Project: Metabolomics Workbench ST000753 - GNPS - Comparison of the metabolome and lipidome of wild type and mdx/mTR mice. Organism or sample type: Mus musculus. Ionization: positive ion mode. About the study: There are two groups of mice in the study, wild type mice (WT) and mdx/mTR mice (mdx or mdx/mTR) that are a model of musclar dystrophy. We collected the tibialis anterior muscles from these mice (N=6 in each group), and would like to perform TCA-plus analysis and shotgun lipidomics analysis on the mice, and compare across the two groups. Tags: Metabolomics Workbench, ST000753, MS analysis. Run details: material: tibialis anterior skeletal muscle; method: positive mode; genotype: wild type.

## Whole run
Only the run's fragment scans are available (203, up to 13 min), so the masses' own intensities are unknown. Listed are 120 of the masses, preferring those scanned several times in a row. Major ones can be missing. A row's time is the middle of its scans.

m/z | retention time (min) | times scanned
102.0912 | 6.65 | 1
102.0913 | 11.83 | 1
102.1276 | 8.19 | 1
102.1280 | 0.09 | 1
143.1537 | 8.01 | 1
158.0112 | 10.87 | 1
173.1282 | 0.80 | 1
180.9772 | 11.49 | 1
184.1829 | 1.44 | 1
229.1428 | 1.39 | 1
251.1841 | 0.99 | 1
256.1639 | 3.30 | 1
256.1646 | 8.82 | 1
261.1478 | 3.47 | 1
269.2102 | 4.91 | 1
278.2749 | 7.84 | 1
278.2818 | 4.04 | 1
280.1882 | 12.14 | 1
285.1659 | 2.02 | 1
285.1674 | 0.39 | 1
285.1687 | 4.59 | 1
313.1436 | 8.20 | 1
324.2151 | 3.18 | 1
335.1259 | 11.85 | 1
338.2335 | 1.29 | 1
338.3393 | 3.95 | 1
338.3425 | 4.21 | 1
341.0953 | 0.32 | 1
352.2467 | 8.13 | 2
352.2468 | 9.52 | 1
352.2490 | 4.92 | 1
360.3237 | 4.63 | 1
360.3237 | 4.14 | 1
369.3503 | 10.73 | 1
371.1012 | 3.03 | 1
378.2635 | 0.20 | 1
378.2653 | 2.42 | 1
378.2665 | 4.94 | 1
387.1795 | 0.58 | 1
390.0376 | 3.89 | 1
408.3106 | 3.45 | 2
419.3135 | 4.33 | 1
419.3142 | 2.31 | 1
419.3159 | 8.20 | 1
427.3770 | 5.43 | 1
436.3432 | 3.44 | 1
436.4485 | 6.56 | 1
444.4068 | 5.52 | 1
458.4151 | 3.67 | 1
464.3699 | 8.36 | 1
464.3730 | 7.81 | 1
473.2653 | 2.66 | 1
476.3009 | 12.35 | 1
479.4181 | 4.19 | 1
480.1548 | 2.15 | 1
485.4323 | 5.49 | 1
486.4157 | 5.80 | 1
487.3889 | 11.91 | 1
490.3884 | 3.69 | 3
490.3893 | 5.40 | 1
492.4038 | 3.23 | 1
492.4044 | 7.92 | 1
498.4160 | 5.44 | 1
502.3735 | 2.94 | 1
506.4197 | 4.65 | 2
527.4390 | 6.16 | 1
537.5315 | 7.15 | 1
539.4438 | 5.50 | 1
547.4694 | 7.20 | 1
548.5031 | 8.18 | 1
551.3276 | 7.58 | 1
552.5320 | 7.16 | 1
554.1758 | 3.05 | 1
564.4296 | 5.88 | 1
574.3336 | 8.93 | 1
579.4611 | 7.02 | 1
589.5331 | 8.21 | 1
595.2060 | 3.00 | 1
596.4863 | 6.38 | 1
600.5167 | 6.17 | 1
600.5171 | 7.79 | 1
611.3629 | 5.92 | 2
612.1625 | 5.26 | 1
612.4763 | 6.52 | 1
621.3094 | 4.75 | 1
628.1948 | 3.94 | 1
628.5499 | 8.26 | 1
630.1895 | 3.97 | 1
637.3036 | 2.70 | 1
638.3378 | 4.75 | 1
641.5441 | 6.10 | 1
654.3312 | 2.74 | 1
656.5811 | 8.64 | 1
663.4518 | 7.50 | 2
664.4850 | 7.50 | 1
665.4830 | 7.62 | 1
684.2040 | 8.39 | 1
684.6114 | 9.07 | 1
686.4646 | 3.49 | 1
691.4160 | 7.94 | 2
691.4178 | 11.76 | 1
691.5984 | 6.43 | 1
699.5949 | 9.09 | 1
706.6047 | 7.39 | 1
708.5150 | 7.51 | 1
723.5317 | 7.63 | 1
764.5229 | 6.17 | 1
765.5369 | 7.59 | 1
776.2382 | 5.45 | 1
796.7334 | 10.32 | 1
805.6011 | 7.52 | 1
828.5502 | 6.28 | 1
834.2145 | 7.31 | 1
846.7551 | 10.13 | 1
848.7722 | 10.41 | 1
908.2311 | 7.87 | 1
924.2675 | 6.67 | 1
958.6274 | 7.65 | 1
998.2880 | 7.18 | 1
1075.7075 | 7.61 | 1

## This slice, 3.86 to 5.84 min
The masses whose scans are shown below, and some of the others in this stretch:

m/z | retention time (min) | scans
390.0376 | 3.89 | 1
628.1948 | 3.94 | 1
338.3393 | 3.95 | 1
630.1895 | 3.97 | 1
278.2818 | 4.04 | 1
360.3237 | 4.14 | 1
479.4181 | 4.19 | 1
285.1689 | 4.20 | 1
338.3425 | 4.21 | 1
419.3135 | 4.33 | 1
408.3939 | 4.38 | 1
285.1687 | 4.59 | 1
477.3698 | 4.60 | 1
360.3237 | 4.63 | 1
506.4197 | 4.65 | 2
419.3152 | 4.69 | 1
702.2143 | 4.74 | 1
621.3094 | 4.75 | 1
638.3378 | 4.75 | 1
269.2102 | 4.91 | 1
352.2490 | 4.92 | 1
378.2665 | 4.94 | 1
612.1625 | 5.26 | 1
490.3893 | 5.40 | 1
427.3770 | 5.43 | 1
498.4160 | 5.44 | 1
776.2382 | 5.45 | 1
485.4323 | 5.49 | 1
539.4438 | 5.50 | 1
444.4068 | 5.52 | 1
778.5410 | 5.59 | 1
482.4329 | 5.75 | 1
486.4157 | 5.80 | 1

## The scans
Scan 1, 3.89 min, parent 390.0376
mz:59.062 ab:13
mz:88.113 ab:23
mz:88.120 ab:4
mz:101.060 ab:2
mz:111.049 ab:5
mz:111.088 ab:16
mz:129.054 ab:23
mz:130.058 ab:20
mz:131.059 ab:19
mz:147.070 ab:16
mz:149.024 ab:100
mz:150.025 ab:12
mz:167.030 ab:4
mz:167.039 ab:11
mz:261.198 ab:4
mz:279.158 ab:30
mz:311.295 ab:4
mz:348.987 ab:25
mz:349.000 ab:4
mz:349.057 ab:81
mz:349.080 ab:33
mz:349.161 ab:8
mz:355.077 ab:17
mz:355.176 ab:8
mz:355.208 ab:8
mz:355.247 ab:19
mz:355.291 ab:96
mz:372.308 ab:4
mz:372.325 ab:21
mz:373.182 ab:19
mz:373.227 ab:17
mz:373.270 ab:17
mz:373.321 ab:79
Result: Small ions: 88.113 C5H14N+, 59.062 C2H7N2+.

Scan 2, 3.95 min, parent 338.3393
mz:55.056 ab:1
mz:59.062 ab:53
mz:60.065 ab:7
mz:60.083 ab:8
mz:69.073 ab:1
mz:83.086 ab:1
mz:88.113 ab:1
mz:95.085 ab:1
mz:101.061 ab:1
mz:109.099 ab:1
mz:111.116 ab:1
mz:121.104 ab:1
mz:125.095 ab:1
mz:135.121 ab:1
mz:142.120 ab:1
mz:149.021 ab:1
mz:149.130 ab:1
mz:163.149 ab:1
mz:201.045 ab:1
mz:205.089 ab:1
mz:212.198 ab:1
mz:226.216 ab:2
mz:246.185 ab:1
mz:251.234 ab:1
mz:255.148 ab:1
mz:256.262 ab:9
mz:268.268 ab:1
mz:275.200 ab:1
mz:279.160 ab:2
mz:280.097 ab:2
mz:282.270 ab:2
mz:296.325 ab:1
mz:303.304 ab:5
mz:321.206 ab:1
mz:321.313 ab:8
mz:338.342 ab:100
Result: Ion formula C22H44NO+; adduct and structure open.

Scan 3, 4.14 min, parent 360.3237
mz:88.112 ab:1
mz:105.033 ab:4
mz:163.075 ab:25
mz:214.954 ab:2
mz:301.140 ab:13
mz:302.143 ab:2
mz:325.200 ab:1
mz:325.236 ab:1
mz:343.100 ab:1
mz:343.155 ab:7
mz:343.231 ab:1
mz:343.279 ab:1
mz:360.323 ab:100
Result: Ion formula C22H43NNaO+; adduct and structure open. Another ion of the same compound would help confirm this.

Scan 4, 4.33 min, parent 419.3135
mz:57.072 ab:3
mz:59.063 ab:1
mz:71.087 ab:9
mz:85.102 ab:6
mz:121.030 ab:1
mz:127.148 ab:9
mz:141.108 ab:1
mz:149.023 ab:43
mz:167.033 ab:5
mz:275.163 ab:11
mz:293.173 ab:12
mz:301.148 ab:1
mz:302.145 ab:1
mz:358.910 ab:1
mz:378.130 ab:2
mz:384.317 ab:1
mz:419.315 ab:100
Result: Likely Diisononyl phthalate, CC(C)CCCCCCOC(=O)c1ccccc1C(=O)OCCCCCCC(C)C or a close isomer (C26H42O4, [M+H]+). Class: Benzene and substituted derivatives.
Annotated peaks: 71.087: C5H11+ | 85.102: C6H13+ | 127.148: C9H19+ | 149.023: C8H5O3+ | 167.033: C8H7O4+ | 275.163: C17H23O3+ (C9H20O lost) | 293.173: C17H25O4+ (C9H18 lost) | 419.315: precursor

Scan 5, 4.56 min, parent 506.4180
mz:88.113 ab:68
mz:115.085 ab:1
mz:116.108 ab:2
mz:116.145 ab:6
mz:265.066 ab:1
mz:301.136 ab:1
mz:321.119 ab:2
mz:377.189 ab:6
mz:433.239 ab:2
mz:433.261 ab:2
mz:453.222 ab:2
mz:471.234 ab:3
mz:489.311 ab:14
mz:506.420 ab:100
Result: Small ions: 116.145 C7H18N+, 88.113 C5H14N+. Formula candidates: C31H56NO4+, score 0.29.

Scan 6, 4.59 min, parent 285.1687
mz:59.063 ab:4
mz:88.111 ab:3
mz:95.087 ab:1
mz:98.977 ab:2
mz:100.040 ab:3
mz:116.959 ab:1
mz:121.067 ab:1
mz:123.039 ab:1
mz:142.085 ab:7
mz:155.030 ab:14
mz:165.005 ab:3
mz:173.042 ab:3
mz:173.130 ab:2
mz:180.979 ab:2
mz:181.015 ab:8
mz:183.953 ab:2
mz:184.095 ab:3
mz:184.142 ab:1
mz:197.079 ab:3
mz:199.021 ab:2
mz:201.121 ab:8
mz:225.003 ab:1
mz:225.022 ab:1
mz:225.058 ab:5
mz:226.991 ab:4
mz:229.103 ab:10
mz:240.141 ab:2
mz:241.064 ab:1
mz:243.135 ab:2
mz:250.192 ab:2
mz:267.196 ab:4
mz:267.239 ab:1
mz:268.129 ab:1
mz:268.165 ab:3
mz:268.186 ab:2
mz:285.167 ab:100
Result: Small ions: 95.087 C7H11+, 88.111 C5H14N+.

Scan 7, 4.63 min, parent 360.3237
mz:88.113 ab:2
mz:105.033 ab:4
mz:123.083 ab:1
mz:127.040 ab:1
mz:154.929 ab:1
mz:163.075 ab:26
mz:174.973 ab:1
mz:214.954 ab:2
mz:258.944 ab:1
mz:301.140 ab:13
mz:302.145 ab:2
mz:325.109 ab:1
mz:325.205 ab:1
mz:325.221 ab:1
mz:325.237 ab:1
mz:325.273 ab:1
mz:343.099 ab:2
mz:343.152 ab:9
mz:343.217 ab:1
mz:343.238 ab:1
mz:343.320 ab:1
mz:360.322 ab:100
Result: Ion formula C22H43NNaO+; adduct and structure open. Another ion of the same compound would help confirm this.

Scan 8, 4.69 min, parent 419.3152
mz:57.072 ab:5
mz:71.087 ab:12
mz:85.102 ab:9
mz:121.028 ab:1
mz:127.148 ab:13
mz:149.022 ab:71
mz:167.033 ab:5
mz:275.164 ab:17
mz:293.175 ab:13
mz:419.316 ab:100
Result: Likely Diisononyl phthalate, CC(C)CCCCCCOC(=O)c1ccccc1C(=O)OCCCCCCC(C)C or a close isomer (C26H42O4, [M+H]+). Class: Benzene and substituted derivatives.
Annotated peaks: 71.087: C5H11+ | 85.102: C6H13+ | 127.148: C9H19+ | 149.022: C8H5O3+ | 167.033: C8H7O4+ | 275.164: C17H23O3+ (C9H20O lost) | 293.175: C17H25O4+ (C9H18 lost) | 419.316: precursor

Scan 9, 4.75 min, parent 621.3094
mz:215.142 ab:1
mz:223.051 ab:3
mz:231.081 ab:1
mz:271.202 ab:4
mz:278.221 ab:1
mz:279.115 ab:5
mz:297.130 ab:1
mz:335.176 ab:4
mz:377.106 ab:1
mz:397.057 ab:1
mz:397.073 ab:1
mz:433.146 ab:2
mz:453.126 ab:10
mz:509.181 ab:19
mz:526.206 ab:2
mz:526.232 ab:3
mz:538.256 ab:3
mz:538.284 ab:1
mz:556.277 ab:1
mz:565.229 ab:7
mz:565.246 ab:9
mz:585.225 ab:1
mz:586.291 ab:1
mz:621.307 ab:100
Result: Ion C33H51O7P2+, likely [M+H]+ of C33H50O7P2; structure open. Class: Benzene and substituted derivatives. This scan alone may not settle the call.
Chance of each structure for C33H50O7P2 [M+H]+: CC(C)(C)c1ccc(OP2OCC3(CO2)COP(=O)(Oc2ccc(C(C)(C)C)cc2C(C)(C)C)OC3)c(C(C)(C)C)c1 (0.29) | CC(C)(C)c1ccc(OP2(=O)OCC3(CO2)COP(=O)(c2ccc(C(C)(C)C)cc2C(C)(C)C)OC3)c(C(C)(C)C)c1 (in silico) (0.03) | other (0.68)
Annotated peaks: 297.130: C22H17O+ | 397.057: C17H19O7P2+ | 453.126: C21H27O7P2+ (C12H24 lost) | 509.181: C25H35O7P2+ (C8H16 lost) | 565.246: C29H43O7P2+ (C4H8 lost) | 621.307: precursor

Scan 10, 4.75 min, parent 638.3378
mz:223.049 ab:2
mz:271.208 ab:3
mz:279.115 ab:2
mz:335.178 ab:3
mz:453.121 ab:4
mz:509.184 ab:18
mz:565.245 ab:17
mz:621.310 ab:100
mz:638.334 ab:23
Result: Elutes with scan 9, and the two masses fit one molecule, C33H50O7P2, as [M+H]+ there and [M+NH4]+ here. The ion is then C33H54NO7P2+.
Chance of each structure for C33H50O7P2 [M+NH4]+: CC(C)(C)c1ccc(OP2OCC3(CO2)COP(=O)(Oc2ccc(C(C)(C)C)cc2C(C)(C)C)OC3)c(C(C)(C)C)c1 (0.39) | other (0.61)
Annotated peaks: 453.121: C21H27O7P2+ (C12H27N lost) | 509.184: C25H35O7P2+ (C8H19N lost) | 565.245: C29H43O7P2+ (C4H11N lost) | 621.310: C33H51O7P2+ (NH3 lost) | 638.334: precursor

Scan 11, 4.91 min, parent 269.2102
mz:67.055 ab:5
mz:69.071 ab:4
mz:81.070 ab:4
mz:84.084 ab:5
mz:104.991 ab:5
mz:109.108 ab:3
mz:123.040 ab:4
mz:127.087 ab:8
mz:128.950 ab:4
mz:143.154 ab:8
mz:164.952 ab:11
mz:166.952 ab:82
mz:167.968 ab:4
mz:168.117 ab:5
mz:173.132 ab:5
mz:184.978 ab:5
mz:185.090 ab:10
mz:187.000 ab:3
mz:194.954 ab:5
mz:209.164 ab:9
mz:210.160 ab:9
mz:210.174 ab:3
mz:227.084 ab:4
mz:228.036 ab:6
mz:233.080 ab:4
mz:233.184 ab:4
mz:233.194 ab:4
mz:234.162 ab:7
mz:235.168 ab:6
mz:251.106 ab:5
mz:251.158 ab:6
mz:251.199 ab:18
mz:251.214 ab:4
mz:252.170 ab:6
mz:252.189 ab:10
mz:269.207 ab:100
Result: Losses from the precursor: H2O to 251.199. Small ions: 69.071 C5H9+, 67.055 C5H7+.

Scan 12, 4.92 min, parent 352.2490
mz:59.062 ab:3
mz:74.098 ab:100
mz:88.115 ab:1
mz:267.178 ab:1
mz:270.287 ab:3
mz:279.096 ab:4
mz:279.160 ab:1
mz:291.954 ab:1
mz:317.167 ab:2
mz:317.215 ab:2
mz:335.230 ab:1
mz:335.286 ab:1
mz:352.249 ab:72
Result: Ion formula C20H34NO4+; adduct and structure open. This scan alone may not settle the call.
Annotated peaks: 74.098: C4H12N+ | 352.249: precursor

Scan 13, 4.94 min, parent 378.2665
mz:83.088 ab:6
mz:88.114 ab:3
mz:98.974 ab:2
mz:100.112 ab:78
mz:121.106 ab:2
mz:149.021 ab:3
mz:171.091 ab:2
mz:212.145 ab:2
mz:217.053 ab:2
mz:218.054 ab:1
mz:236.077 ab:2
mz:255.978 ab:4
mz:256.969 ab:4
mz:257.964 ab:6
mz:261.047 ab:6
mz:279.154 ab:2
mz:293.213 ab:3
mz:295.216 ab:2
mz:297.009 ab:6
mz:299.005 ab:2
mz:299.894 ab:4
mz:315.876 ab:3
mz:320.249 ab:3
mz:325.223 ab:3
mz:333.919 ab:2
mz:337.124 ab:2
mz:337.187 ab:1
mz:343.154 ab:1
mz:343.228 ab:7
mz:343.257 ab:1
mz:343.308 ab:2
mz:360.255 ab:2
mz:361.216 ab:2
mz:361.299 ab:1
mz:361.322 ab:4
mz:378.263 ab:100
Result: Small ions: 100.112 C6H14N+. Formula candidates: C22H36NO4+, score 0.22.

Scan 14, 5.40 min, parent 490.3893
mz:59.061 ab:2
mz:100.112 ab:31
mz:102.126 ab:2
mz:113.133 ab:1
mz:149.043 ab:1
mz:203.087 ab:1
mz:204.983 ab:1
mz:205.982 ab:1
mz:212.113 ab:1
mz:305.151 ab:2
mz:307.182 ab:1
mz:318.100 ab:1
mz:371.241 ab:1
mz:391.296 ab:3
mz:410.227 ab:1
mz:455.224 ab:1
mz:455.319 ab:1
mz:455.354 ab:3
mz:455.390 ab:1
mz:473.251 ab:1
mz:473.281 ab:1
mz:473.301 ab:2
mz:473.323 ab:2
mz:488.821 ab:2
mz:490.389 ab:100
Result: Ion C30H52NO4+, likely [M+H]+ of C30H51NO4; structure open. This scan alone may not settle the call.
Annotated peaks: 100.112: C6H14N+ | 113.133: C8H17+ | 391.296: C28H39O+ | 455.354: C30H47O3+ (H2O + NH3 lost) | 490.389: precursor

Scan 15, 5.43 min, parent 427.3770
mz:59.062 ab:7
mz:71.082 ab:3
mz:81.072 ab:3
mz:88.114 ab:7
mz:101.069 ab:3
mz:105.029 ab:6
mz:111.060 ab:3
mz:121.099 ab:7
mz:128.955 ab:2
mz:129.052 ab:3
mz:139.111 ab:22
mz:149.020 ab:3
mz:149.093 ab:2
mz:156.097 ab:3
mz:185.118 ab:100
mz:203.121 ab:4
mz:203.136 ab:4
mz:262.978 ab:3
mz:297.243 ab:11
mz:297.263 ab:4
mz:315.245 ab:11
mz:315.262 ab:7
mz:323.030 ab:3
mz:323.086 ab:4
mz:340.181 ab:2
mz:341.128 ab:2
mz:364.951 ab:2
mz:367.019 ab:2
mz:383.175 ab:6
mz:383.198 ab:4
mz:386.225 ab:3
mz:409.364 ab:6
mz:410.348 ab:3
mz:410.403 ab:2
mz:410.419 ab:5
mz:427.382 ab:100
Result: Ion C26H51O4+, likely [M+H]+ of C26H50O4; structure open. Class: Fatty Acyls. This scan alone may not settle the call.
Chance of each structure for C26H50O4 [M+H]+: Dioctyl sebacate, CCCCCCCCOC(=O)CCCCCCCCC(=O)OCCCCCCCC (0.24) | bis (2ethylhexyl) sebacate, CCCCC(CC)COC(=O)CCCCCCCCC(=O)OCC(CC)CCCC (0.05) | other (0.71)
Annotated peaks: 121.099: C9H13+ | 139.111: C9H15O+ | 185.118: C10H17O3+ | 297.243: C18H33O3+ (C8H18O lost) | 409.364: C26H49O3+ (H2O lost) | 427.382: precursor

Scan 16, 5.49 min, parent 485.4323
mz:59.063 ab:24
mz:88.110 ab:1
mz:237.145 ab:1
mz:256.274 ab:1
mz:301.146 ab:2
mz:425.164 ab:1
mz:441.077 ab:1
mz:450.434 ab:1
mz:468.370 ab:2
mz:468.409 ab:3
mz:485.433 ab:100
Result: Ion formula C28H57N2O4+; adduct and structure open. Another ion of the same compound would help confirm this.

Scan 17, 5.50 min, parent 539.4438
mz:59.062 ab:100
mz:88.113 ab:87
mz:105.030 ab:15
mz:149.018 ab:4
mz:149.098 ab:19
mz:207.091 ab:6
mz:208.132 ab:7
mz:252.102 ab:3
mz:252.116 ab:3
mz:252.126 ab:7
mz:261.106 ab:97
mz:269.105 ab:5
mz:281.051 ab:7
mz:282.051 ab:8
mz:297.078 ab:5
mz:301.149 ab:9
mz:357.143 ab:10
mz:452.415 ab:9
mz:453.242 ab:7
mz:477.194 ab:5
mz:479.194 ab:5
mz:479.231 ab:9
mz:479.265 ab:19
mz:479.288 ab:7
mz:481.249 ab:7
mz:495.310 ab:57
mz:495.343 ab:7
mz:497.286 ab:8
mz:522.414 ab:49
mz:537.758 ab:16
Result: Losses from the precursor: NH3 to 522.414. Small ions: 88.113 C5H14N+.

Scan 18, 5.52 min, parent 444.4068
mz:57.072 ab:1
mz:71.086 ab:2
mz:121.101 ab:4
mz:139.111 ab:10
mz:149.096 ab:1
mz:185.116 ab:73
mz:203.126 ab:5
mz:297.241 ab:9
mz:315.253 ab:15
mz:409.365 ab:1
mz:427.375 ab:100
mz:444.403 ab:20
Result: Ion C26H54NO4+, likely [M+NH4]+ of C26H50O4; structure open. Class: Fatty Acyls.
Annotated peaks: 139.111: C9H15O+ | 185.116: C10H17O3+ | 203.126: C10H19O4+ | 315.253: C18H35O4+ (C8H19N lost) | 427.375: C26H51O4+ (NH3 lost) | 444.403: precursor

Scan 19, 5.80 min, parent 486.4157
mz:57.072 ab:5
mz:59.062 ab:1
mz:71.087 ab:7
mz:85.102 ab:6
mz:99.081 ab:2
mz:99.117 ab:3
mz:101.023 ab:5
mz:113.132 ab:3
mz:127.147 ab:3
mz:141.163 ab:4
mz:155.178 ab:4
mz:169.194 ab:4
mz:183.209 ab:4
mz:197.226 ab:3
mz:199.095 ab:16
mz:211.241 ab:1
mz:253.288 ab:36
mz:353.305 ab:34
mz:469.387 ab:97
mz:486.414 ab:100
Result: Ion C28H56NO5+, likely [M+NH4]+ of C28H52O5; structure open.
Annotated peaks: 71.087: C5H11+ | 85.102: C6H13+ | 101.023: C4H5O3+ | 155.178: C11H23+ | 169.194: C12H25+ | 183.209: C13H27+ | 199.095: C10H15O4+ | 253.288: C18H37+ | 353.305: C22H41O3+ (C6H15NO2 lost) | 469.387: C28H53O5+ (NH3 lost) | 486.414: precursor

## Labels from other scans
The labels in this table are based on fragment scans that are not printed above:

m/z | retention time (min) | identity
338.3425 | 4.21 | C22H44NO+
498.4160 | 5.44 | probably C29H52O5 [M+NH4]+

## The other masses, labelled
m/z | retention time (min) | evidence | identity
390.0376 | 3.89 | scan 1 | unlabelled
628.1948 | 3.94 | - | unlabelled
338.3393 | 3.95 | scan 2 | probably C22H44NO+
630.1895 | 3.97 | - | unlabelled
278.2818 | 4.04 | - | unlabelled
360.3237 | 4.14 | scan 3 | probably C22H43NNaO+
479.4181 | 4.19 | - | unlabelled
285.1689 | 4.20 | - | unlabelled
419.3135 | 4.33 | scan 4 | likely Diisononyl phthalate or an isomer, C26H42O4 [M+H]+, usually a lab contaminant
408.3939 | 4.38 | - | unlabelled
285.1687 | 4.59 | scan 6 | unlabelled
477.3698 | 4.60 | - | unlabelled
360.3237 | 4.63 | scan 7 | probably C22H43NNaO+
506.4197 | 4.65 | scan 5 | unlabelled
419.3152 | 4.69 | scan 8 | likely Diisononyl phthalate or an isomer, C26H42O4 [M+H]+, usually a lab contaminant
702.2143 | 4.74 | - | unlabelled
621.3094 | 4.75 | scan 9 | probably C33H50O7P2 [M+H]+
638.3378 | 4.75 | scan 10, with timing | probably [M+NH4]+ of the molecule that gives 621.3094 (C33H50O7P2)
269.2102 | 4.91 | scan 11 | unlabelled
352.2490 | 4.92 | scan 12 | probably C20H34NO4+
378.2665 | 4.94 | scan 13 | unlabelled
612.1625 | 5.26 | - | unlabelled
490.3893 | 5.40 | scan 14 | probably C30H51NO4 [M+H]+
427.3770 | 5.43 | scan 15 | probably C26H50O4 [M+H]+
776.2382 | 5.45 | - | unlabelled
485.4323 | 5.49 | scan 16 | probably C28H57N2O4+
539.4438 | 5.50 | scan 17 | unlabelled
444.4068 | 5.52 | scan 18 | probably C26H50O4 [M+NH4]+
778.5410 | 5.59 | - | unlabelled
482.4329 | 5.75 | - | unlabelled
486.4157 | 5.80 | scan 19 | probably C28H52O5 [M+NH4]+

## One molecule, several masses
- At 4.75 min, 2 masses probably come from one molecule, C33H50O7P2: 621.3094 [M+H]+ and 638.3378 [M+NH4]+.